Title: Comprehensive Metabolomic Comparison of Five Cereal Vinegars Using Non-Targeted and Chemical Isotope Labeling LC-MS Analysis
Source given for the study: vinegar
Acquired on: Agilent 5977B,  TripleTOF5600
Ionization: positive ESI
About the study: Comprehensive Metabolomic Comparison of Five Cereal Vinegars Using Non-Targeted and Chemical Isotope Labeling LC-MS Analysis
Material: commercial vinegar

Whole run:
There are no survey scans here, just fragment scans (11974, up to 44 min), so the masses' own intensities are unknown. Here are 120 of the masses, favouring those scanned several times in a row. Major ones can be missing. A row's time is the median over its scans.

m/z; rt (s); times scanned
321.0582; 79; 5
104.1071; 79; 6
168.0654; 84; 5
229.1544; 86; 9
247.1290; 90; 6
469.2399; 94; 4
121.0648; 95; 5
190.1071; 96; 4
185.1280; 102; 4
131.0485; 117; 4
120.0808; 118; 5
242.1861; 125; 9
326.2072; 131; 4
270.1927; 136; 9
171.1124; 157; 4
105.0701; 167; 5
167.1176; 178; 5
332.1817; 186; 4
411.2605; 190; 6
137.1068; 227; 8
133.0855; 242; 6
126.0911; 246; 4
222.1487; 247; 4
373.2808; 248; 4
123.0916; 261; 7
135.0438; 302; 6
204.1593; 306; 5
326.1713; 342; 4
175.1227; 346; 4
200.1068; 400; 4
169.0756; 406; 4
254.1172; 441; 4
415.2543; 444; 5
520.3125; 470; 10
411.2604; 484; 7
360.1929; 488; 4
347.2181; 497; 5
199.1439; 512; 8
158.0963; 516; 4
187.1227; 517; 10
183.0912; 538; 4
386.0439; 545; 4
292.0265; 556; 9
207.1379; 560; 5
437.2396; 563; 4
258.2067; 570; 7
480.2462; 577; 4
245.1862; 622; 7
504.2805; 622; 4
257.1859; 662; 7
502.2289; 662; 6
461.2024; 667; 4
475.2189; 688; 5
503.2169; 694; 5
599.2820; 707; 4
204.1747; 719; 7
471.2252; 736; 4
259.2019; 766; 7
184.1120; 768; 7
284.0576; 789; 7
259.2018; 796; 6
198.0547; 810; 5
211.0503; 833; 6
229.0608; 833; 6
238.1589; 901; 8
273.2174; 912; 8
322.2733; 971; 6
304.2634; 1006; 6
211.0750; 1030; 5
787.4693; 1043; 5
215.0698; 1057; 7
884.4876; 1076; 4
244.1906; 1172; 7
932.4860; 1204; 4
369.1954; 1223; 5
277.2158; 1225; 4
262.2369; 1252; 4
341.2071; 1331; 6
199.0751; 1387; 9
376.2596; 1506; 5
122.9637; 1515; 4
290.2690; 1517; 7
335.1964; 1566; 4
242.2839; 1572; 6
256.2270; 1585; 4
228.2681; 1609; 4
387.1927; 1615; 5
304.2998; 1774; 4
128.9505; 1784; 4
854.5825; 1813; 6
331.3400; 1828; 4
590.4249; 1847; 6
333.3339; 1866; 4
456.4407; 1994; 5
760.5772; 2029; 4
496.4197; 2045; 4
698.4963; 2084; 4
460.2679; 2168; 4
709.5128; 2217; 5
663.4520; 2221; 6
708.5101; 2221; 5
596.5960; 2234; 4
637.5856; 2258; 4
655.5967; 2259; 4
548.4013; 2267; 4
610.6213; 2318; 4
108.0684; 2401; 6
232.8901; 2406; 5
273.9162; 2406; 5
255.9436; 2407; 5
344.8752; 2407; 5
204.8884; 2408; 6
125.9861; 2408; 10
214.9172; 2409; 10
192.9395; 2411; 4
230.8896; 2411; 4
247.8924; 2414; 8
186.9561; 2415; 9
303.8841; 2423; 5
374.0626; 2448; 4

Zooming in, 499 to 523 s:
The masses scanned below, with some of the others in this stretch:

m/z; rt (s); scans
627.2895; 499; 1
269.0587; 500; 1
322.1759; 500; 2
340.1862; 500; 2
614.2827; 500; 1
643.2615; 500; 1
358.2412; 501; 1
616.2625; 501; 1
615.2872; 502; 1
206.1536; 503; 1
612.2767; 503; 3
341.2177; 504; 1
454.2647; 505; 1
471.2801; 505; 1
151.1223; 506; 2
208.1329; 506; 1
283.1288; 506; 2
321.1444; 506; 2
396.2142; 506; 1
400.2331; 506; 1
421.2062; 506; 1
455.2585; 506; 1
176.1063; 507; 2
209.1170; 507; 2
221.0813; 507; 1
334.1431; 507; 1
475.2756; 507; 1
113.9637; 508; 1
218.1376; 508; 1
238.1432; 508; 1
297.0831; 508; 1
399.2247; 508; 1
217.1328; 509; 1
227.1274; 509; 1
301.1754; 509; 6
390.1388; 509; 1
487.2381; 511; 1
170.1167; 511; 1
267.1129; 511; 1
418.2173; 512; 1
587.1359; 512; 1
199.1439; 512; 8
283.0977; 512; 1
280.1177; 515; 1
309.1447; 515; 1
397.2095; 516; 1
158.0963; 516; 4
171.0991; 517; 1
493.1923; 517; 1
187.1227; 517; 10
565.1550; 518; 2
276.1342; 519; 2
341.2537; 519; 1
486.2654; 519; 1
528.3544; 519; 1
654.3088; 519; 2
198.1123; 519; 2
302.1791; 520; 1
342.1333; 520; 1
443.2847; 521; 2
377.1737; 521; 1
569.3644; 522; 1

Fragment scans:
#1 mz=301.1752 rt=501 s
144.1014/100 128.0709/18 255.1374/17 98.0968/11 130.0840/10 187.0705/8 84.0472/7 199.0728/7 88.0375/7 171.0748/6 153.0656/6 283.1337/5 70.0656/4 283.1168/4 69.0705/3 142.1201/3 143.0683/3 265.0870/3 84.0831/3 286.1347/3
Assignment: Tentative composition C14H25N2O5+.
Annotated peaks: 98.0968 C6H12N+ | 128.0709 C6H10NO2+ | 144.1014 C7H14NO2+ | 153.0656 C7H9N2O2+ | 187.0705 C7H11N2O4+ | 199.0728 C8H11N2O4+

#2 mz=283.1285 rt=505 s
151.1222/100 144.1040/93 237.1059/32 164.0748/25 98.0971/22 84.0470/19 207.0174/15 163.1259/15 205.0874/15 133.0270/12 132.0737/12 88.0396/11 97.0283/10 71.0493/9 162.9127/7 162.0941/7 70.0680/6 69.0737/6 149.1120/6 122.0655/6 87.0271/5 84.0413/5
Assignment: Low-mass fragments fit 98.0971 C6H12N+, 88.0396 C3H6NO2+.

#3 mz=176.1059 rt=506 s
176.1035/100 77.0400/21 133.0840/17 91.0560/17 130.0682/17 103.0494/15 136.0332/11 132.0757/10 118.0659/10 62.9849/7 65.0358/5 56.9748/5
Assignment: Low-mass fragments fit 118.0659 C8H8N+.

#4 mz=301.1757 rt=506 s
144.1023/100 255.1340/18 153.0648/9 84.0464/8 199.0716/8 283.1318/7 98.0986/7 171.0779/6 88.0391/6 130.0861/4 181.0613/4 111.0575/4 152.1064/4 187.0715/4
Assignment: Tentative composition C14H25N2O5+.
Annotated peaks: 88.0391 C3H6NO2+ | 130.0861 C6H12NO2+ | 144.1023 C7H14NO2+ | 171.0779 C7H11N2O3+ | 199.0716 C8H11N2O4+ | 255.1340 C12H19N2O4+ loss of C2H6O

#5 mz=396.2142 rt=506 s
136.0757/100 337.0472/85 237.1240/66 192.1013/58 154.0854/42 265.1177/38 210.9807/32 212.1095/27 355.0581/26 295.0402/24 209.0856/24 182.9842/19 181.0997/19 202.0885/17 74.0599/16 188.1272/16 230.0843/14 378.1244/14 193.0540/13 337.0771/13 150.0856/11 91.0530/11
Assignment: Low-mass fragments fit 74.0599 C3H8NO+.

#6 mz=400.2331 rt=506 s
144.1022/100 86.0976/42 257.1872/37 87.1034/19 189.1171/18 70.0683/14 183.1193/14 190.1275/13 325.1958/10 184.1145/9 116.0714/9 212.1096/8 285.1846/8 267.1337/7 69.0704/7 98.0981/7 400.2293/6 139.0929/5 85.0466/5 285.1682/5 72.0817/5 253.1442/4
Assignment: Low-mass fragments fit 116.0714 C5H10NO2+, 86.0976 C5H12N+, 69.0704 C5H9+. Commonly read as 86.0976 (leucine or isoleucine immonium), though other structures fit.

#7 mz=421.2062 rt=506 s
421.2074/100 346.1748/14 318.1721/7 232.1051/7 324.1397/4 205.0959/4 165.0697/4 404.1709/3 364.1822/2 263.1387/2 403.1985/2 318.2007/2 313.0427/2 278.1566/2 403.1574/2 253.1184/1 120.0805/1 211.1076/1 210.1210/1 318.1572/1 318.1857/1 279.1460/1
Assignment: Ion C18H30N4NaO6+, likely [M+Na]+ of C18H30N4O6; structure open. Class: Polypeptides. Another ion of the same compound would help confirm this.
Annotated peaks: 120.0805 C8H10N+ | 165.0697 C13H9+ | 205.0959 C9H14N2NaO2+ | 210.1210 C8H17N3NaO2+ | 211.1076 C10H15N2O3+ | 232.1051 C10H15N3NaO2+ | 253.1184 C12H17N2O4+ | 324.1397 C12H21N4NaO5+• | 346.1748 C16H25N3NaO4+ loss of C2H5NO2 | 403.1985 C18H28N4NaO5+ loss of H2O | 421.2074 C18H30N4NaO6+ precursor

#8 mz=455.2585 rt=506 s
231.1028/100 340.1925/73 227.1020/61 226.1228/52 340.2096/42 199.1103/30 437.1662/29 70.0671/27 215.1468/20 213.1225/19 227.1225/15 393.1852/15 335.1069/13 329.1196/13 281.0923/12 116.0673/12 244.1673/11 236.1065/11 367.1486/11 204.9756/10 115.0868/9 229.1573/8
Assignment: Low-mass fragments fit 115.0868 C5H11N2O+.

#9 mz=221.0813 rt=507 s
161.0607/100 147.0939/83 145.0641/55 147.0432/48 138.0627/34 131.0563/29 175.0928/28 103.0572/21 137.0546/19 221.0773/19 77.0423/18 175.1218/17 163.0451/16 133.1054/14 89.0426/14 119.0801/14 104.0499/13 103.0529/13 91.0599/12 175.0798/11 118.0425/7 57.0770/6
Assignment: Tentative composition C12H13O4+. Much of the strong signal is not assigned to this ion.

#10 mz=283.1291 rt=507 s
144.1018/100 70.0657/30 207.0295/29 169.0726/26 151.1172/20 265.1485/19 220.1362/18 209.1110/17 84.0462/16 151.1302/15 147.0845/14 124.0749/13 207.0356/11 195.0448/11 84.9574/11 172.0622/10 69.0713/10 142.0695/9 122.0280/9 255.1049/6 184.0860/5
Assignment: Low-mass fragments fit 70.0657 C4H8N+. Commonly read as 70.0657 (proline immonium), though other structures fit. Tentative formulas, best first: C13H19N2O5+ 0.09.

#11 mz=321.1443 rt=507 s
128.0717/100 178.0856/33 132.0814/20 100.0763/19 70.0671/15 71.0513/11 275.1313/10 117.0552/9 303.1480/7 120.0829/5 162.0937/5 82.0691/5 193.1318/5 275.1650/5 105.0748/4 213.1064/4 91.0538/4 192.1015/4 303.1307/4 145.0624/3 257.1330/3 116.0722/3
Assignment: Ion C16H21N2O5+, likely [M+H]+ of C16H20N2O5; structure open. Class: Carboxylic acids and derivatives.
Ranked candidates for C16H20N2O5 [M+H]+: O=C(CN1CCCC1C(=O)O)NC(Cc1ccccc1)C(=O)O (in silico), p=0.19 | something else, p=0.81
Annotated peaks: 91.0538 C7H7+ | 100.0763 C5H10NO+ | 117.0552 C5H9O3+ | 128.0717 C6H10NO2+ | 132.0814 C9H10N+ | 178.0856 C10H12NO2+

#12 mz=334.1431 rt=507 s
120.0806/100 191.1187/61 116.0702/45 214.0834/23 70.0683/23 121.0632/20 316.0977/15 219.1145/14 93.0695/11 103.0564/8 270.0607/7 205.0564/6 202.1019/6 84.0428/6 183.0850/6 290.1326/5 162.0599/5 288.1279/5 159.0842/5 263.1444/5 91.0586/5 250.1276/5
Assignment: Ion C21H20NO3+, likely [M+H]+ of C21H19NO3; structure open. Class: Carboxylic acids and derivatives.
Ranked candidates for C21H19NO3 [M+H]+: CC(=O)NC(Cc1ccccc1)C(=O)Oc1ccc2ccccc2c1, p=0.50 | 2-[(2-naphthalen-2-ylacetyl)amino]-3-phenylpropanoic acid, O=C(Cc1ccc2ccccc2c1)NC(Cc1ccccc1)C(=O)O, p=0.04 | something else, p=0.46
Annotated peaks: 93.0695 C7H9+ | 116.0702 C5H10NO2+ | 120.0806 C8H10N+ | 263.1444 C19H19O+ loss of C2HNO2

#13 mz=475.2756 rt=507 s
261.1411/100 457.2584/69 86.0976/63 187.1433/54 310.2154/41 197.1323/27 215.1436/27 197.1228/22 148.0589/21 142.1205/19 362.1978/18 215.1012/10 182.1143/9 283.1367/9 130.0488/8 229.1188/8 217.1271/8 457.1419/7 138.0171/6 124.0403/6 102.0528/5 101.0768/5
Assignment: Tentative composition C21H39N4O8+.
Ranked candidates for C21H38N4O8 [M+H]+: CCC(C)C(N)C(=O)NC(CC(C)C)C(=O)NC(C(=O)NC(CCC(=O)O)C(=O)O)C(C)O, p=0.13 | something else, p=0.87
Annotated peaks: 86.0976 C5H12N+ | 124.0403 C6H6NO2+ | 182.1143 C5H16N3O4+ | 187.1433 C9H19N2O2+ | 197.1323 C15H17+ | 215.1436 C15H19O+ | 229.1188 C10H17N2O4+ | 362.1978 C20H28NO5+

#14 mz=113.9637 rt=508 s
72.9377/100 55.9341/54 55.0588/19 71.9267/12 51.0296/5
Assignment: Likely inorganic or metal-containing ion.

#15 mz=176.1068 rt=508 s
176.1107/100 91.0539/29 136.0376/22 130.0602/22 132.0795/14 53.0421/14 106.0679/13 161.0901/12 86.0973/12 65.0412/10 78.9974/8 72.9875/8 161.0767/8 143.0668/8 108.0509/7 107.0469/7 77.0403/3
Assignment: Low-mass fragments fit 91.0539 C7H7+, 86.0973 C5H12N+. Commonly read as 91.0539 (benzyl or tropylium), 86.0973 (leucine or isoleucine immonium), though other structures fit.

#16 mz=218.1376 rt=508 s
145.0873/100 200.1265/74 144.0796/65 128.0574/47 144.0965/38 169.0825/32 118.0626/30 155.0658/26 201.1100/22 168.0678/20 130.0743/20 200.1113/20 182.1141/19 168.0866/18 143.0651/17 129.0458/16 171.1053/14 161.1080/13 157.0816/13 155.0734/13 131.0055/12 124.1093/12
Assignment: Tentative composition C10H20NO4+.

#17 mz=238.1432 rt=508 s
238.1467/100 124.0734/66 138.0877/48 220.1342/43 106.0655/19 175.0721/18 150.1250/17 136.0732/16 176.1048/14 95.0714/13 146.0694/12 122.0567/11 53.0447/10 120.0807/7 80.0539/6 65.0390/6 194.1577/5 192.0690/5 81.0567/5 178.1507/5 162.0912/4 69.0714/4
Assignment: Losses from the precursor: H2O to 220.1342. Low-mass fragments fit 120.0807 C8H10N+, 106.0655 C7H8N+, 65.0390 C5H5+.

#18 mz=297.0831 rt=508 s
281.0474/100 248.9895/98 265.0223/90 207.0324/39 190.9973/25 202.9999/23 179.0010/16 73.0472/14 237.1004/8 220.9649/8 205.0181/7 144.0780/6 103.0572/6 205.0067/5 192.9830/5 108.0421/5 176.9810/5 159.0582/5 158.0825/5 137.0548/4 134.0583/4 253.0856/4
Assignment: Likely siloxane background ion.

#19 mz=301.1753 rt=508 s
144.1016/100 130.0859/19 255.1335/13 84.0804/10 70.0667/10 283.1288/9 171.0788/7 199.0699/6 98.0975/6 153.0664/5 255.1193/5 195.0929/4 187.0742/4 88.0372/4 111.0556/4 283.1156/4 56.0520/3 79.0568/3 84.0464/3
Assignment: Tentative composition C14H25N2O5+. This spectrum alone may not be enough to confirm it.
Annotated peaks: 84.0804 C5H10N+ | 98.0975 C6H12N+ | 130.0859 C6H12NO2+ | 144.1016 C7H14NO2+ | 153.0664 C7H9N2O2+ | 255.1335 C12H19N2O4+ loss of C2H6O

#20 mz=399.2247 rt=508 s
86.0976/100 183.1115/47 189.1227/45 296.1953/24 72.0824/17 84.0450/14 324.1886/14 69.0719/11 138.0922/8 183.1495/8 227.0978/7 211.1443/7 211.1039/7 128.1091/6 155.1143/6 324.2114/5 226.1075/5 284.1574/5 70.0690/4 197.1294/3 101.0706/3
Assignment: Ion C18H31N4O6+, likely [M+H]+ of C18H30N4O6; structure open. Class: Polypeptides.
Annotated peaks: 84.0450 C4H6NO+ | 86.0976 C5H12N+ | 138.0922 C8H12NO+ | 183.1495 C10H19N2O+ | 189.1227 C8H17N2O3+ | 211.1039 C5H15N4O5+ | 211.1443 C11H19N2O2+ | 226.1075 C11H16NO4+ | 227.0978 C5H15N4O6+

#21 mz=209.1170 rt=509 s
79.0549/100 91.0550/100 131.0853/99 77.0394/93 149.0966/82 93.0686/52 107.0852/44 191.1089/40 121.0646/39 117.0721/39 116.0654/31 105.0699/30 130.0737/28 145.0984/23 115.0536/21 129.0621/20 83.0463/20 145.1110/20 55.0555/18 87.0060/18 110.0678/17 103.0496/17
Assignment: Losses from the precursor: C2H4O2 to 149.0966. Tentative formulas, best first: C12H17O3+ 0.90. If C12H17O3+: fragment formulas: 149.0966 C10H13O+, 131.0853 C10H11+, 121.0646 C8H9O+, 115.0536 C9H7+, 107.0852 C8H11+, 105.0699 C8H9+, 91.0550 C7H7+, 79.0549 C6H7+, 77.0394 C6H5+. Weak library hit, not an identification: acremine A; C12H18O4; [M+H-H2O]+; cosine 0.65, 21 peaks.

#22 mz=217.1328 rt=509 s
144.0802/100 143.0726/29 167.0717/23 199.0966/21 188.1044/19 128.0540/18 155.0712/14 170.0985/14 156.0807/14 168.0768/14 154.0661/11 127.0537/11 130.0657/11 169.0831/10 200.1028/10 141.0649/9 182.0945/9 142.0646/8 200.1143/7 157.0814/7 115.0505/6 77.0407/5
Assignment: Tentative composition C13H17N2O+. Another ion of the same compound would help confirm this.
Annotated peaks: 127.0537 C10H7+ loss of C3H10N2O | 130.0657 C9H8N+ loss of C4H9NO | 142.0646 C10H8N+ loss of C3H9NO | 143.0726 C10H9N+• | 144.0802 C10H10N+ loss of C3H7NO | 154.0661 C11H8N+ | 156.0807 C11H10N+ loss of C2H7NO

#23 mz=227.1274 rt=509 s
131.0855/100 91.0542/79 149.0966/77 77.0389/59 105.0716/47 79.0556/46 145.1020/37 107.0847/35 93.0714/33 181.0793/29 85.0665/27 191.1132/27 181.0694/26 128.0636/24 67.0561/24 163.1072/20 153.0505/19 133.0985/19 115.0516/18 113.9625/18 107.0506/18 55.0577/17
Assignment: Low-mass fragments fit 91.0542 C7H7+, 77.0389 C6H5+. Commonly read as 91.0542 (benzyl or tropylium), though other structures fit.

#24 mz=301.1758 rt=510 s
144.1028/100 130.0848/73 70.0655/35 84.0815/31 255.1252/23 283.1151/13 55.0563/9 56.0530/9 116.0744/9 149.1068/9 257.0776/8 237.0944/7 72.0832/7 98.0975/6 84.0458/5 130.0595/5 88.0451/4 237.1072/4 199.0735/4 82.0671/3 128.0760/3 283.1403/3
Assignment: Tentative composition C14H25N2O5+. A better scan would help confirm this.
Annotated peaks: 70.0655 C4H8N+ | 84.0815 C5H10N+ | 98.0975 C6H12N+ | 144.1028 C7H14NO2+ | 149.1068 C9H13N2+

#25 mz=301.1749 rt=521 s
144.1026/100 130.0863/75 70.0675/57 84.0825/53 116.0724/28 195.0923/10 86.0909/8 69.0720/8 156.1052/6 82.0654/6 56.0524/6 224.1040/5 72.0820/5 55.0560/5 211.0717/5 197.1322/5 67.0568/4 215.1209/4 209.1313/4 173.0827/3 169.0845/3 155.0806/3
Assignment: Low-mass fragments fit 144.1026 C7H14NO2+, 82.0654 C5H8N+, 72.0820 C4H10N+.

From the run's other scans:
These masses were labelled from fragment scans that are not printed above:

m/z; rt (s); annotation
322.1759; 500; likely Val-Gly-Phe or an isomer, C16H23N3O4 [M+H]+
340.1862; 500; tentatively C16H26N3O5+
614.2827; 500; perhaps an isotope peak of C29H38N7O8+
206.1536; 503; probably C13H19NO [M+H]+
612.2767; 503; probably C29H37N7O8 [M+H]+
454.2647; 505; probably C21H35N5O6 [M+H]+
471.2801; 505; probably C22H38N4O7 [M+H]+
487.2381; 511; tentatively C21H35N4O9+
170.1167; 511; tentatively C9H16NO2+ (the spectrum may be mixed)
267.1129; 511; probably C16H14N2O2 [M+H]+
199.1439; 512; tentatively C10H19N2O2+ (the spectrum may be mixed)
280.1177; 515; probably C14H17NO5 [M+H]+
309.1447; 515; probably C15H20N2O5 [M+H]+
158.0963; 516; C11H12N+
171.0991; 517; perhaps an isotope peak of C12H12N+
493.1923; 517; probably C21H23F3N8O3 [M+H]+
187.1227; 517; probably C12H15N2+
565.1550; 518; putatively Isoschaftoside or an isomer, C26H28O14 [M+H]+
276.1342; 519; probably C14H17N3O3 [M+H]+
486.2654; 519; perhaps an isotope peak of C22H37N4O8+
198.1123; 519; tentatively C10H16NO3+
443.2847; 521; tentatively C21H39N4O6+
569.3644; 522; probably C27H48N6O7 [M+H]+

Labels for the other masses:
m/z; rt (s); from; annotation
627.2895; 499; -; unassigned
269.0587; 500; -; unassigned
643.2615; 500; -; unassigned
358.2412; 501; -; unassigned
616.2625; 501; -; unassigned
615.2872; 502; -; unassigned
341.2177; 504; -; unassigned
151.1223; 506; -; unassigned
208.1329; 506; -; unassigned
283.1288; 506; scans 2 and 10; unassigned
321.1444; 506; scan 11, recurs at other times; probably C16H20N2O5 [M+H]+ (perhaps background, or a peak's tail)
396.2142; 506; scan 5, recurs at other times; unassigned (perhaps background, or a peak's tail)
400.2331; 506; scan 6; unassigned
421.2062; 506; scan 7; probably C18H30N4O6 [M+Na]+
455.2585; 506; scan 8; unassigned
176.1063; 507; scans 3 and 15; unassigned
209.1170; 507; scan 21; unassigned
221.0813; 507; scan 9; tentatively C12H13O4+ (the spectrum may be mixed)
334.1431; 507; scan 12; probably C21H19NO3 [M+H]+
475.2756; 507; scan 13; tentatively C21H39N4O8+
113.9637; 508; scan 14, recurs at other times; probably an inorganic or metal-containing ion (perhaps background, or a peak's tail)
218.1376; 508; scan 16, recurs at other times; tentatively C10H20NO4+ (perhaps background, or a peak's tail)
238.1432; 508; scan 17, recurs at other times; unassigned (perhaps background, or a peak's tail)
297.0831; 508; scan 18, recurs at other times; probably a siloxane background ion (perhaps background, or a peak's tail)
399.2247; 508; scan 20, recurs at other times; probably C18H30N4O6 [M+H]+ (perhaps background, or a peak's tail)
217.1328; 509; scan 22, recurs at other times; tentatively C13H17N2O+ (perhaps background, or a peak's tail)
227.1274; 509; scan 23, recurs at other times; unassigned (perhaps background, or a peak's tail)
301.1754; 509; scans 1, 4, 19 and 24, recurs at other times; tentatively C14H25N2O5+ (perhaps background, or a peak's tail)
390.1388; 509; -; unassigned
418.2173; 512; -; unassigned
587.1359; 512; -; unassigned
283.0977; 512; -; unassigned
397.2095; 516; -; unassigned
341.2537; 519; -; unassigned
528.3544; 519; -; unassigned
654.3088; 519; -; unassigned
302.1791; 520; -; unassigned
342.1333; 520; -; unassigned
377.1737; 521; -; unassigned